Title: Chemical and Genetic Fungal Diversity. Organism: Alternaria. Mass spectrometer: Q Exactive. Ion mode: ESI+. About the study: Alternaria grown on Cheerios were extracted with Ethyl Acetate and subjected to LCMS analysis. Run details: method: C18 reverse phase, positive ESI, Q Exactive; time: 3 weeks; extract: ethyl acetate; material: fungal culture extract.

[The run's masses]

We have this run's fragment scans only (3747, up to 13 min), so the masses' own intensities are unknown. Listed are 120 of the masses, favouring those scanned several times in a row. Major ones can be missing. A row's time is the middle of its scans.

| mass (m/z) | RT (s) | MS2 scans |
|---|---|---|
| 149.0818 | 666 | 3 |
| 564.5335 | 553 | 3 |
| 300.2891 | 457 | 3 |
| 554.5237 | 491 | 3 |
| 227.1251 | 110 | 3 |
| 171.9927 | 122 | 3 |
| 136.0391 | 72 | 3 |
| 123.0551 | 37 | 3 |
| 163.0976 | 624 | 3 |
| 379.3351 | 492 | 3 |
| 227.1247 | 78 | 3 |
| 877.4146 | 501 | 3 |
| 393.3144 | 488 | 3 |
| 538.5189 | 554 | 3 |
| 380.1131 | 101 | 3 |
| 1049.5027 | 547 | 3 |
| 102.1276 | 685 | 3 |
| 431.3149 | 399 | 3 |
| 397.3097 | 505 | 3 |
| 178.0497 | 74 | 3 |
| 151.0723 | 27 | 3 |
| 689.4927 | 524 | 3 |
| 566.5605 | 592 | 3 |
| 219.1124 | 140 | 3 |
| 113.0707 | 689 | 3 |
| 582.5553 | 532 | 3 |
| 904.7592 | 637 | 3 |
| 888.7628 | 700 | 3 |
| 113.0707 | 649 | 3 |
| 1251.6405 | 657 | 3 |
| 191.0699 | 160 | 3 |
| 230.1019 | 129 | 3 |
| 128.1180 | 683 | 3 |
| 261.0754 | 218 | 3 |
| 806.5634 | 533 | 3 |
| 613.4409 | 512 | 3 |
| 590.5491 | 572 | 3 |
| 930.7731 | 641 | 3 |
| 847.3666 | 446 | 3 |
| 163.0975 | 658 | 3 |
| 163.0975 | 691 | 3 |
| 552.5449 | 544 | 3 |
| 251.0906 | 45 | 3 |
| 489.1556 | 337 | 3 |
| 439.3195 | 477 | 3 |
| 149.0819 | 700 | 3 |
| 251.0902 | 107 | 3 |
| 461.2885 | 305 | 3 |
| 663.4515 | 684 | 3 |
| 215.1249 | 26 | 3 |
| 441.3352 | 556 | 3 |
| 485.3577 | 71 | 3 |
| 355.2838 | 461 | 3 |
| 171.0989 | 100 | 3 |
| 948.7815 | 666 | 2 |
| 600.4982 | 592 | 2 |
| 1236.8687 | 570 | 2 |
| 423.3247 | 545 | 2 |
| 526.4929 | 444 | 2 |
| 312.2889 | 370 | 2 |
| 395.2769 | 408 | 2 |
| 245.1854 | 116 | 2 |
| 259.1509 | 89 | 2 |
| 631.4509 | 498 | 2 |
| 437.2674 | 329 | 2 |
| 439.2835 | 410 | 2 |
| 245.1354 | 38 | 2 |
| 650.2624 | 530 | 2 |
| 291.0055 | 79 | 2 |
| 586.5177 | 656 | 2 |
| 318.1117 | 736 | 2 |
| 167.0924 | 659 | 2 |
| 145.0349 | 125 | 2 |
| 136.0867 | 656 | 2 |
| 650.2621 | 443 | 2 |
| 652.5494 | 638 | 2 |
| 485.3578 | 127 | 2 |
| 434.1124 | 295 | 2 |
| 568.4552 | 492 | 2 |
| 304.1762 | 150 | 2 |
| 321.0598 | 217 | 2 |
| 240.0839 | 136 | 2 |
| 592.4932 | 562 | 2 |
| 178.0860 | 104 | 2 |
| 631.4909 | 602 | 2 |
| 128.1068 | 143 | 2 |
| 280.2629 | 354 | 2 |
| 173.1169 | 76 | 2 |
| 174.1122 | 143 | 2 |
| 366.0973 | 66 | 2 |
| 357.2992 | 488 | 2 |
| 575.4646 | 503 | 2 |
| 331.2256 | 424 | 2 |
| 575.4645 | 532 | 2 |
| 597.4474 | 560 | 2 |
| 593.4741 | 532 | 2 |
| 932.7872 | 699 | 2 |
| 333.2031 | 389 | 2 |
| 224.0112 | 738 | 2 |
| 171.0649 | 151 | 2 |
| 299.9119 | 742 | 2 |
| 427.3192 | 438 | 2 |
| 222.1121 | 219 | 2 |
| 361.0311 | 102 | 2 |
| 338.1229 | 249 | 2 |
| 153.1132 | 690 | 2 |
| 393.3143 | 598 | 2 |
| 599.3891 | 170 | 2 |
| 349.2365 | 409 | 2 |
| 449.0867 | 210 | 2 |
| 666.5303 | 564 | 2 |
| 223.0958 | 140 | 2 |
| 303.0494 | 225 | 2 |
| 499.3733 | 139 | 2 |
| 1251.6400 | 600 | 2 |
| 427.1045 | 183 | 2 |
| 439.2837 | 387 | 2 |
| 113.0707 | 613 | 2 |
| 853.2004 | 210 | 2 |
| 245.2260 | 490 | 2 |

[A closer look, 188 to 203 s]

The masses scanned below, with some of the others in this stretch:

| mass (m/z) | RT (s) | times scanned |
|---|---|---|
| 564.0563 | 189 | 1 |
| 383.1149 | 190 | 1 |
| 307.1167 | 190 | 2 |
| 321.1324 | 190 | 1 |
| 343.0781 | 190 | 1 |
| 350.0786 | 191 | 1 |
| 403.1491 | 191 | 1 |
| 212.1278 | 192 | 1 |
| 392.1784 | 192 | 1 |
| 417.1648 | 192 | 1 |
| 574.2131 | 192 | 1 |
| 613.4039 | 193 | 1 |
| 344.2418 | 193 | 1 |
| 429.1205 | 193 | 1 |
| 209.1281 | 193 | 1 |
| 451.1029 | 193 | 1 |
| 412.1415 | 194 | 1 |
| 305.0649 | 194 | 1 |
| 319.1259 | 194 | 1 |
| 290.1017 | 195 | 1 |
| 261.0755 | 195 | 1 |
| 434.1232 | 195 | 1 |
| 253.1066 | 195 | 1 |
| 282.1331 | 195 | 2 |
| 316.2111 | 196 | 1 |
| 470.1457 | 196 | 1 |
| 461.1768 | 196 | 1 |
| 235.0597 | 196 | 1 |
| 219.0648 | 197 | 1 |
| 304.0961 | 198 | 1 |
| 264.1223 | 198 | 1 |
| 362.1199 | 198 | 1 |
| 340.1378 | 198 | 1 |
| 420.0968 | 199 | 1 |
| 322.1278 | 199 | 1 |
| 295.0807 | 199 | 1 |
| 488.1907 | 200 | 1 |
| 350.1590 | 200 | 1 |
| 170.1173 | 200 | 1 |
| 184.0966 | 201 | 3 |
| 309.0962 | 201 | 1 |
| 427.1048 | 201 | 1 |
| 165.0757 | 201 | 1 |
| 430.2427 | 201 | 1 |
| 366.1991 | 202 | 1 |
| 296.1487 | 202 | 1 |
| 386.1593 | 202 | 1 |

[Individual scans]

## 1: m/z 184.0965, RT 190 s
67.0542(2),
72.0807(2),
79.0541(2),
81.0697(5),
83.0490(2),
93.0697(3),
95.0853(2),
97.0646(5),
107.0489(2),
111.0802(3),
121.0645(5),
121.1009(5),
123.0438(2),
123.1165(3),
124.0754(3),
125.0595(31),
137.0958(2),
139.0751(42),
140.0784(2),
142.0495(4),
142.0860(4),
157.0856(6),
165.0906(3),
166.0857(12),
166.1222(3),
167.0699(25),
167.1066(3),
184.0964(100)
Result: Composition C9H14NO3+; not identified further.
Assigned peaks: 184.0964 C9H14NO3+ precursor; 167.0699 C9H11O3+ loss of NH3; 166.0857 C9H12NO2+ loss of H2O; 157.0856 C8H13O3+ loss of HCN; 142.0860 C7H12NO2+ loss of C2H2O; 142.0495 C6H8NO3+ loss of C3H6; 139.0751 C8H11O2+ loss of CH3NO; 125.0595 C7H9O2+ loss of C2H5NO; 124.0754 C7H10NO+ loss of C2H4O2; 123.0438 C7H7O2+ loss of C2H7NO; 121.0645 C8H9O+ loss of CH5NO2; 111.0802 C7H11O+ loss of C2H3NO2; 107.0489 C7H7O+ loss of C2H7NO2; 97.0646 C6H9O+ loss of C3H5NO2; 95.0853 C7H11+ loss of C2H3NO3; 93.0697 C7H9+ loss of C2H5NO3; 83.0490 C5H7O+; 81.0697 C6H9+; 79.0541 C6H7+; 72.0807 C4H10N+; 67.0542 C5H7+

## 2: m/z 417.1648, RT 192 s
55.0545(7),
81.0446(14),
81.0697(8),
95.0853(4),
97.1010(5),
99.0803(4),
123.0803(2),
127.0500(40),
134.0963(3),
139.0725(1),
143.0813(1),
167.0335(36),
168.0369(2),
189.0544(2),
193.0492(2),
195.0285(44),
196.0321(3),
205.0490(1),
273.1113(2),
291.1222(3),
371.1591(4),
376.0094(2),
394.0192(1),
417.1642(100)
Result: C21H25N2O7+; most likely C21H24N2O7 as [M+H]+. No structure assigned.
Assigned peaks: 417.1642 C21H25N2O7+ precursor; 371.1591 C20H23N2O5+ loss of CH2O2; 291.1222 C16H19O5+; 273.1113 C16H17O4+; 195.0285 C9H7O5+; 193.0492 C10H9O4+; 189.0544 C11H9O3+; 167.0335 C8H7O4+; 134.0963 C9H12N+; 127.0500 C5H7N2O2+; 123.0803 C8H11O+; 99.0803 C6H11O+; 97.1010 C7H13+; 95.0853 C7H11+; 81.0697 C6H9+; 81.0446 C4H5N2+; 55.0545 C4H7+

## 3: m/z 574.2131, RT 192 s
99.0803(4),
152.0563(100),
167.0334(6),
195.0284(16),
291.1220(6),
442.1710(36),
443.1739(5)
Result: Ion formula probably C26H40NO9S2+.
Assigned peaks: 442.1710 C21H32NO5S2+; 167.0334 C8H7O4+; 152.0563 C5H14NS2+

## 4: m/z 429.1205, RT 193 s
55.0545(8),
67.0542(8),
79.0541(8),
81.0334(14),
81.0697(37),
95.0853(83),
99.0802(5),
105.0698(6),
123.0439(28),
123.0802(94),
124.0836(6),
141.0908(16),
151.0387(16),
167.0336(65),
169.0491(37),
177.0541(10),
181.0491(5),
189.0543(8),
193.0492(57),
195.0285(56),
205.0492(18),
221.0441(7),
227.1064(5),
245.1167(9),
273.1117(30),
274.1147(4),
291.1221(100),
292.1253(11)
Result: C19H25O9S+; most likely C19H24O9S as [M+H]+. No structure assigned.
Assigned peaks: 291.1221 C16H19O5+; 273.1117 C16H17O4+; 245.1167 C15H17O3+; 227.1064 C15H15O2+; 221.0441 C11H9O5+; 205.0492 C11H9O4+; 195.0285 C9H7O5+; 193.0492 C10H9O4+; 189.0543 C11H9O3+; 181.0491 C9H9O4+; 177.0541 C10H9O3+; 169.0491 C8H9O4+; 167.0336 C8H7O4+; 151.0387 C8H7O3+; 141.0908 C8H13O2+; 123.0802 C8H11O+; 123.0439 C7H7O2+; 105.0698 C8H9+; 99.0802 C6H11O+; 95.0853 C7H11+; 81.0697 C6H9+; 81.0334 C5H5O+; 79.0541 C6H7+; 67.0542 C5H7+; 55.0545 C4H7+

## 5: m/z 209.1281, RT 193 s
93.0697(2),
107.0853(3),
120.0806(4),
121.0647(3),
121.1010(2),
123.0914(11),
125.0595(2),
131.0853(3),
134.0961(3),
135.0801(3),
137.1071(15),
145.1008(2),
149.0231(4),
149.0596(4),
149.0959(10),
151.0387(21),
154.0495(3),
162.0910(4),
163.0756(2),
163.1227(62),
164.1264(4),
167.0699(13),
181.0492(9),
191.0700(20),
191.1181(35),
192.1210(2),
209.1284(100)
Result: Composition C11H17N2O2+; not identified further.
Assigned peaks: 209.1284 C11H17N2O2+ precursor; 191.1181 C11H15N2O+ loss of H2O; 163.1227 C10H15N2+ loss of CH2O2; 162.0910 C10H12NO+ loss of CH5NO; 149.0959 C10H13O+ loss of CH4N2O; 149.0596 C9H9O2+ loss of C2H8N2; 137.1071 C8H13N2+ loss of C3H4O2; 135.0801 C9H11O+ loss of C2H6N2O; 134.0961 C9H12N+ loss of C2H5NO2; 131.0853 C10H11+ loss of CH6N2O2; 125.0595 C7H9O2+ loss of C4H8N2; 123.0914 C7H11N2+ loss of C4H6O2; 121.0647 C8H9O+ loss of C3H8N2O; 120.0806 C8H10N+ loss of C3H7NO2; 107.0853 C8H11+; 93.0697 C7H9+

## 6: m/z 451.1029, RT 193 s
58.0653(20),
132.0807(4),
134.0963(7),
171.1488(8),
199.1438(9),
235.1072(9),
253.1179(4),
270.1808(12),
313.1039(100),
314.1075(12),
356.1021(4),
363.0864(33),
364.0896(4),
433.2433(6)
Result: Appears at about the same time as scan 4, and together they fit one molecule, C19H24O9S, as [M+H]+ there and [M+Na]+ here. So this ion is probably C19H24NaO9S+.
Assigned peaks: 363.0864 C16H20NaO6S+ loss of C3H4O3; 313.1039 C16H18NaO5+

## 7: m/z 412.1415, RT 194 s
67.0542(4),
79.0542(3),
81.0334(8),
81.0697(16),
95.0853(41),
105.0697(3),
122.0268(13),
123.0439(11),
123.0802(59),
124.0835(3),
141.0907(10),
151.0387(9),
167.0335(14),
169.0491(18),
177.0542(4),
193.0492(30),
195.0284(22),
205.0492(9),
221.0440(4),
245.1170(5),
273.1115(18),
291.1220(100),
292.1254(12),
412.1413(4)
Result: C19H26NO7S+; most likely C19H25NO7S as [M+H]+. No structure assigned.
Chance of each structure for C19H25NO7S [M+H]+: CC1CCCC(SCC(N)C(=O)O)CC(=O)c2c(O)cc(O)cc2CC(=O)O1 (in silico): 22%; something else: 78%
Assigned peaks: 412.1413 C19H26NO7S+ precursor; 291.1220 C16H19O5+; 273.1115 C16H17O4+; 245.1170 C15H17O3+; 221.0440 C11H9O5+; 205.0492 C11H9O4+; 195.0284 C9H7O5+; 193.0492 C10H9O4+; 177.0542 C10H9O3+; 169.0491 C8H9O4+; 167.0335 C8H7O4+; 151.0387 C8H7O3+; 141.0907 C8H13O2+; 123.0802 C8H11O+; 123.0439 C7H7O2+; 122.0268 C3H8NO2S+; 95.0853 C7H11+; 81.0697 C6H9+; 81.0334 C5H5O+

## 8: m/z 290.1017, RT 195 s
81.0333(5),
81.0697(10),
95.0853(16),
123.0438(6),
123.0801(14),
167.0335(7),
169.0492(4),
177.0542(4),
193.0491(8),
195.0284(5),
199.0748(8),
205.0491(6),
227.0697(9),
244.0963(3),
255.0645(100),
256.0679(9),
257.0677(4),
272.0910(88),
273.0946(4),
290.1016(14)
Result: Composition C15H16NO5+; not identified further.
Assigned peaks: 290.1016 C15H16NO5+ precursor; 272.0910 C15H14NO4+ loss of H2O; 255.0645 C15H11O4+ loss of H2O + NH3; 227.0697 C14H11O3+ loss of CH5NO2; 205.0491 C11H9O4+ loss of C4H7NO; 199.0748 C13H11O2+ loss of C2H5NO3; 195.0284 C9H7O5+ loss of C6H9N; 193.0491 C10H9O4+ loss of C5H7NO; 169.0492 C8H9O4+; 167.0335 C8H7O4+; 123.0801 C8H11O+; 123.0438 C7H7O2+; 95.0853 C7H11+; 81.0697 C6H9+; 81.0333 C5H5O+

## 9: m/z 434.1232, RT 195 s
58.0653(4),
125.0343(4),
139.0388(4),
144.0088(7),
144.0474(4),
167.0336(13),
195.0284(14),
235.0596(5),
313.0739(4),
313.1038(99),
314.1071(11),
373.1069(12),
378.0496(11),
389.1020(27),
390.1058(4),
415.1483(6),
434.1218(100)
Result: Appears at about the same time as scan 7, and the two masses fit one molecule, C19H25NO7S, as [M+H]+ there and [M+Na]+ here. The ion is then C19H25NNaO7S+.
Chance of each structure for C19H25NO7S [M+Na]+: CC1CCCC(SCC(N)C(=O)O)CC(=O)c2c(O)cc(O)cc2CC(=O)O1 (in silico): 20%; something else: 80%
Assigned peaks: 434.1218 C19H25NNaO7S+ precursor; 389.1020 C18H22NaO6S+ loss of CH3NO; 373.1069 C18H22NaO5S+ loss of CH3NO2; 313.1038 C16H18NaO5+; 313.0739 C14H17O6S+; 235.0596 C12H11O5+; 195.0284 C9H7O5+; 167.0336 C8H7O4+; 144.0088 C3H7NNaO2S+; 139.0388 C7H7O3+; 58.0653 C3H8N+

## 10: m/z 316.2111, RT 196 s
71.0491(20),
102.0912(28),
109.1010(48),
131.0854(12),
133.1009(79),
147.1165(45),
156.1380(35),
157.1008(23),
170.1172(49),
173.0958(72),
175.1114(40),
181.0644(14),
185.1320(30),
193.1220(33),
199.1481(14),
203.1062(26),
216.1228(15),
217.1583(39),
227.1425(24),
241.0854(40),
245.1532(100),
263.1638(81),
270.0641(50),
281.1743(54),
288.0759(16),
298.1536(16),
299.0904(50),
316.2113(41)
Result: Composition C16H30NO5+; not identified further.
Assigned peaks: 316.2113 C16H30NO5+ precursor; 281.1743 C16H25O4+ loss of H2O + NH3; 263.1638 C16H23O3+ loss of 2 H2O + NH3; 245.1532 C16H21O2+; 227.1425 C16H19O+; 217.1583 C15H21O+; 216.1228 C10H18NO4+; 203.1062 C13H15O2+; 199.1481 C15H19+; 185.1320 C14H17+; 173.0958 C12H13O+; 170.1172 C9H16NO2+; 157.1008 C12H13+; 156.1380 C9H18NO+; 147.1165 C11H15+; 133.1009 C10H13+; 131.0854 C10H11+; 109.1010 C8H13+; 71.0491 C4H7O+

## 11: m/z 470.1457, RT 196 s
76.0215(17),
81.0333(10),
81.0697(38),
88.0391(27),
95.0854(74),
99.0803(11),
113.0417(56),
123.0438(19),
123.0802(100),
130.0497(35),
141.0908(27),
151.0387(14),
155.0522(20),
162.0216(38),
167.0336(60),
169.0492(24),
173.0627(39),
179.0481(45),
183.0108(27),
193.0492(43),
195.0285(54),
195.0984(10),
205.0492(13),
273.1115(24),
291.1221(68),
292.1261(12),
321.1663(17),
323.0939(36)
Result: C21H28NO9S+; most likely C21H27NO9S as [M+H]+. No structure assigned.
Chance of each structure for C21H27NO9S [M+H]+: CC(=O)NC(CS(=O)C1CCCC(C)OC(=O)Cc2cc(O)cc(O)c2C(=O)C1)C(=O)O (in silico): 21%; something else: 79%
Assigned peaks: 323.0939 C16H19O5S+; 291.1221 C16H19O5+; 273.1115 C16H17O4+; 205.0492 C11H9O4+; 195.0285 C9H7O5+; 193.0492 C10H9O4+; 183.0108 C8H7O3S+; 179.0481 C13H7O+; 173.0627 C8H13O2S+; 169.0492 C8H9O4+; 167.0336 C8H7O4+; 162.0216 C5H8NO3S+; 155.0522 C8H11OS+; 151.0387 C8H7O3+; 141.0908 C8H13O2+; 130.0497 C5H8NO3+; 123.0802 C8H11O+; 123.0438 C7H7O2+; 113.0417 C6H9S+; 99.0803 C6H11O+; 95.0854 C7H11+; 88.0391 C3H6NO2+; 81.0697 C6H9+; 81.0333 C5H5O+; 76.0215 C2H6NS+

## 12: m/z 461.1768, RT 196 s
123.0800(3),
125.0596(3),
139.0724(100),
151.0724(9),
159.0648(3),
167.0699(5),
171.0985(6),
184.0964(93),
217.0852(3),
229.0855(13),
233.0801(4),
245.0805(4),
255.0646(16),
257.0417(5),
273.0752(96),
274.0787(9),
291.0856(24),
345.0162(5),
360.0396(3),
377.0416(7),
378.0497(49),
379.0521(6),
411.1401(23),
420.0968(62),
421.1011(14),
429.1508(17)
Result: Precursor loses CH4O to 429.1508. No formula scored well. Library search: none.

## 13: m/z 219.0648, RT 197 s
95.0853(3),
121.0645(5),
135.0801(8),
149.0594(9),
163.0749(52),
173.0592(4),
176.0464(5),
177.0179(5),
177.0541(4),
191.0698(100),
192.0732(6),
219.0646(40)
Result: Composition C12H11O4+; not identified further.
Assigned peaks: 219.0646 C12H11O4+ precursor; 191.0698 C11H11O3+ loss of CO; 177.0179 C9H5O4+ loss of C3H6; 163.0749 C10H11O2+ loss of C2O2; 149.0594 C9H9O2+ loss of C3H2O2; 135.0801 C9H11O+ loss of C3O3; 121.0645 C8H9O+ loss of C4H2O3

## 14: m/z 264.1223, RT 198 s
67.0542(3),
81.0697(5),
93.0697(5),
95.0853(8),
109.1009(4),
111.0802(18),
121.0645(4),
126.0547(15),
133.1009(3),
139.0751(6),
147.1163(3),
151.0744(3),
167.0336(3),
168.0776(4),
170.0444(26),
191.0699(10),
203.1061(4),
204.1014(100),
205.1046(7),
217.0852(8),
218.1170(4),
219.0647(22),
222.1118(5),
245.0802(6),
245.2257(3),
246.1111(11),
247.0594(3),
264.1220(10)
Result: C14H18NO4+; most likely C14H17NO4 as [M+H]+. No structure assigned.
Assigned peaks: 264.1220 C14H18NO4+ precursor; 246.1111 C14H16NO3+ loss of H2O; 222.1118 C12H16NO3+ loss of C2H2O; 219.0647 C12H11O4+ loss of C2H7N; 218.1170 C13H16NO2+ loss of CH2O2; 217.0852 C13H13O3+ loss of CH5NO; 204.1014 C12H14NO2+ loss of C2H4O2; 191.0699 C11H11O3+ loss of C3H7NO; 170.0444 C7H8NO4+ loss of C7H10; 139.0751 C8H11O2+; 126.0547 C6H8NO2+; 111.0802 C7H11O+; 95.0853 C7H11+; 93.0697 C7H9+; 81.0697 C6H9+

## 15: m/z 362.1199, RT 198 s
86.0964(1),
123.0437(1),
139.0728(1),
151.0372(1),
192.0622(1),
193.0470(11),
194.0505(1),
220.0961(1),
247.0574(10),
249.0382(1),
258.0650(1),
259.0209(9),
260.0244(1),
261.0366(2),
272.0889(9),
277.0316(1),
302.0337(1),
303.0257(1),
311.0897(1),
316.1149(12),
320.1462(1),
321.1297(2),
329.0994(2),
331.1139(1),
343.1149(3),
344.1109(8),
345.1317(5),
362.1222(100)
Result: Ion formula probably C16H21NNaO7+.
Assigned peaks: 362.1222 C16H21NNaO7+ precursor; 344.1109 C16H19NNaO6+ loss of H2O; 316.1149 C15H19NNaO5+ loss of CH2O2; 277.0316 C11H10NaO7+ loss of C5H11N; 272.0889 C13H15NNaO4+ loss of C3H6O3; 261.0366 C11H10NaO6+; 259.0209 C11H8NaO6+; 249.0382 C12H9O6+; 247.0574 C11H12NaO5+; 220.0961 C12H14NO3+; 193.0470 C8H10NaO4+; 192.0622 C8H11NNaO3+; 151.0372 C6H8NaO3+; 139.0728 C6H12NaO2+; 123.0437 C7H7O2+; 86.0964 C5H12N+

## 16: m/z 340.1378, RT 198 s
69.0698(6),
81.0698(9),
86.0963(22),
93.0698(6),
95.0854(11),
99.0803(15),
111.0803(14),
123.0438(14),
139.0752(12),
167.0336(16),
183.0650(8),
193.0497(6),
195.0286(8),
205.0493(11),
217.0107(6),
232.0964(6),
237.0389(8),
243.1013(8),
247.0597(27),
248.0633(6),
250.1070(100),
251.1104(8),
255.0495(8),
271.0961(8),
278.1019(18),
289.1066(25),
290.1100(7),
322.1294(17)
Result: C16H22NO7+; most likely C16H21NO7 as [M+H]+. No structure assigned.
Chance of each structure for C16H18O7 [M+NH4]+: 11-beta-Hydroxy-12-oxocurvularin, CC1CCC(=O)C(O)CC(=O)c2c(O)cc(O)cc2CC(=O)O1: 14%; CC1CCC(O)C2OC2C(=O)c2c(O)cc(O)cc2CC(=O)O1 (in silico): 4%; something else: 82%
Assigned peaks: 278.1019 C14H16NO5+ loss of C2H6O2; 255.0495 C11H11O7+ loss of C5H11N; 250.1070 C13H16NO4+ loss of C3H6O3; 247.0597 C13H11O5+; 243.1013 C15H15O3+; 237.0389 C11H9O6+; 232.0964 C13H14NO3+; 205.0493 C11H9O4+; 195.0286 C9H7O5+; 193.0497 C10H9O4+; 183.0650 C9H11O4+; 167.0336 C8H7O4+; 139.0752 C8H11O2+; 123.0438 C7H7O2+; 111.0803 C7H11O+; 99.0803 C6H11O+; 95.0854 C7H11+; 93.0698 C7H9+; 86.0963 C5H12N+; 81.0698 C6H9+; 69.0698 C5H9+

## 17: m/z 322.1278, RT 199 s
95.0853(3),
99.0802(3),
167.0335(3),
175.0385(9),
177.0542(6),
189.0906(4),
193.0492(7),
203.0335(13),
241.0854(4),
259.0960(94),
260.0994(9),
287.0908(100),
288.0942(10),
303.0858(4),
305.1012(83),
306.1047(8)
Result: Composition C16H20NO6+; not identified further.
Assigned peaks: 305.1012 C16H17O6+ loss of NH3; 287.0908 C16H15O5+ loss of H2O + NH3; 259.0960 C15H15O4+ loss of CH5NO2; 241.0854 C15H13O3+; 203.0335 C11H7O4+; 193.0492 C10H9O4+; 177.0542 C10H9O3+; 175.0385 C10H7O3+

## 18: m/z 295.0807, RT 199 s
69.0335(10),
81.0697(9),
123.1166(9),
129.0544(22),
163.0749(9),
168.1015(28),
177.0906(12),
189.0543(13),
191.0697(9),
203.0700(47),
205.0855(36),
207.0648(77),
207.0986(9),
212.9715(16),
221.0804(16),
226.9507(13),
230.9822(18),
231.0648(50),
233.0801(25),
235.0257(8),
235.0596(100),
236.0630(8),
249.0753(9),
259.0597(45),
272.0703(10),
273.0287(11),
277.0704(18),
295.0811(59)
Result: Composition C14H15O7+; not identified further.
Assigned peaks: 295.0811 C14H15O7+ precursor; 277.0704 C14H13O6+ loss of H2O; 259.0597 C14H11O5+ loss of 2 H2O; 249.0753 C13H13O5+ loss of CH2O2; 235.0596 C12H11O5+ loss of C2H4O2; 233.0801 C13H13O4+ loss of CH2O3; 231.0648 C13H11O4+ loss of CH2O2 + H2O; 221.0804 C12H13O4+ loss of C2H2O3; 207.0648 C11H11O4+ loss of C3H4O3; 205.0855 C12H13O3+ loss of C2H2O4; 203.0700 C12H11O3+ loss of C2H4O4; 191.0697 C11H11O3+; 189.0543 C11H9O3+; 177.0906 C11H13O2+; 163.0749 C10H11O2+; 129.0544 C6H9O3+; 81.0697 C6H9+; 69.0335 C4H5O+

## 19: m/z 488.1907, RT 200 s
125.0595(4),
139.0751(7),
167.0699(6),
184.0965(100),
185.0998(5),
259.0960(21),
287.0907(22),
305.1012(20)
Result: Formula only (level 4): ion C25H30NO9+; adduct uncertain.
Assigned peaks: 305.1012 C16H17O6+; 287.0907 C16H15O5+; 259.0960 C15H15O4+; 184.0965 C9H14NO3+; 167.0699 C9H11O3+; 139.0751 C8H11O2+

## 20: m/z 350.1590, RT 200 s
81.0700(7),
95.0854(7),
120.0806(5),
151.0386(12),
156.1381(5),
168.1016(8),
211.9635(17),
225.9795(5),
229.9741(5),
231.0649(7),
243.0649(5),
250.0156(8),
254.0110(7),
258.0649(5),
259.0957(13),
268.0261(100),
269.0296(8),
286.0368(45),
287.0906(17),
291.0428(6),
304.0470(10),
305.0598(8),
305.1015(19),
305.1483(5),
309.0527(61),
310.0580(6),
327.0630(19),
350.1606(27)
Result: Composition C18H24NO6+; not identified further. This scan alone may not settle the call. Much of the strong signal is not assigned to this ion.

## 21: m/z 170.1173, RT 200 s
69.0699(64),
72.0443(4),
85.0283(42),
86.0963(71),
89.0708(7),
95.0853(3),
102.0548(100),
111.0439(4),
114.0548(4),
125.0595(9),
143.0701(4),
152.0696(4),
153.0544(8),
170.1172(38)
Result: Composition C9H16NO2+; not identified further.
Assigned peaks: 170.1172 C9H16NO2+ precursor; 125.0595 C7H9O2+ loss of C2H7N; 114.0548 C5H8NO2+ loss of C4H8; 111.0439 C6H7O2+ loss of C3H9N; 102.0548 C4H8NO2+ loss of C5H8; 86.0963 C5H12N+ loss of C4H4O2; 85.0283 C4H5O2+ loss of C5H11N; 72.0443 C3H6NO+ loss of C6H10O; 69.0699 C5H9+

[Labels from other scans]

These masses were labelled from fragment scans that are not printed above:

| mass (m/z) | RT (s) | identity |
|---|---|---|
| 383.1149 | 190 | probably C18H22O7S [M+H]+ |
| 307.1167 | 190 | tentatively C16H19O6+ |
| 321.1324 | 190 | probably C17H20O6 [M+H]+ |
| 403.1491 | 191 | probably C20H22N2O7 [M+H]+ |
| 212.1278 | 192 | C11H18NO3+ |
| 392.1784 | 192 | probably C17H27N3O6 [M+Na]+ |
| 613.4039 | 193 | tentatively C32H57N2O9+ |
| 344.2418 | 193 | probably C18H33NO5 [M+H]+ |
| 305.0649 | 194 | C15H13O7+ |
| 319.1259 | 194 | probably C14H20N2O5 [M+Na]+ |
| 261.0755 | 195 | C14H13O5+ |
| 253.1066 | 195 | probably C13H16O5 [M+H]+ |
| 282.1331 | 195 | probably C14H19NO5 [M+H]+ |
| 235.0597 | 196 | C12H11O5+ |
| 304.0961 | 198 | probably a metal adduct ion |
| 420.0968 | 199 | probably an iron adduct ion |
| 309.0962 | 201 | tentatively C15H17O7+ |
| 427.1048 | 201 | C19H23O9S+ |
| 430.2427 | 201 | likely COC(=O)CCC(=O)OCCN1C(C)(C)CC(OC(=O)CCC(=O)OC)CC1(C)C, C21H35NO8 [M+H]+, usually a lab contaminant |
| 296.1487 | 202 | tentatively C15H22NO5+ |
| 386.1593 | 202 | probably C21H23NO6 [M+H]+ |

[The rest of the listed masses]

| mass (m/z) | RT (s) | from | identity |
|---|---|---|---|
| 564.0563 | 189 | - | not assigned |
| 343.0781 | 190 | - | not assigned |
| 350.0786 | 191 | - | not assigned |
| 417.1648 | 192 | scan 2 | probably C21H24N2O7 [M+H]+ |
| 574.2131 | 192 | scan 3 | tentatively C26H40NO9S2+ |
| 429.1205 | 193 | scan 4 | probably C19H24O9S [M+H]+ |
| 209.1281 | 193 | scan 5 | C11H17N2O2+ |
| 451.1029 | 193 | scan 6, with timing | probably [M+Na]+ of the molecule that gives 429.1205 (C19H24O9S) |
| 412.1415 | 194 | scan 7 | probably C19H25NO7S [M+H]+ |
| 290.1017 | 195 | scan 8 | C15H16NO5+ |
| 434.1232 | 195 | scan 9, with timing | probably [M+Na]+ of the molecule that gives 412.1415 (C19H25NO7S) |
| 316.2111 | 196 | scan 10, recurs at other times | C16H30NO5+ (perhaps background, or a peak's tail) |
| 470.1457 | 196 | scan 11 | probably C21H27NO9S [M+H]+ |
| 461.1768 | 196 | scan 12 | not assigned |
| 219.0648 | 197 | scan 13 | C12H11O4+ |
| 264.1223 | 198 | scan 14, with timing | probably [M+H-H2O]+ of the molecule that gives 282.1331 (C14H19NO5) |
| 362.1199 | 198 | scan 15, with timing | probably [M+Na]+ of the molecule that gives 340.1378 (C16H21NO7) |
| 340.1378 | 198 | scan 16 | probably C16H21NO7 [M+H]+ |
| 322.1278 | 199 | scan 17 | C16H20NO6+ |
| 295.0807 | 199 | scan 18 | C14H15O7+ |
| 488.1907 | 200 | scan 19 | C25H30NO9+ |
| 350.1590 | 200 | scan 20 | probably C18H24NO6+ (the spectrum may be mixed) |
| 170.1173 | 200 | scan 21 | C9H16NO2+ |
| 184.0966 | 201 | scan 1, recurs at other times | C9H14NO3+ (perhaps background, or a peak's tail) |
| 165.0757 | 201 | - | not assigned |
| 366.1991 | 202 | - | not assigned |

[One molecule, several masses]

- At 193 s, 2 masses probably come from one molecule, C19H24O9S: 429.1205 [M+H]+ and 451.1029 [M+Na]+.
- At 194 s, 2 masses probably come from one molecule, C19H25NO7S: 412.1415 [M+H]+ and 434.1232 [M+Na]+.
- At 195 s, 2 masses probably come from one molecule, C14H19NO5: 282.1331 [M+H]+ and 264.1223 [M+H-H2O]+.
- At 198 s, 2 masses probably come from one molecule, C16H21NO7: 340.1378 [M+H]+ and 362.1199 [M+Na]+.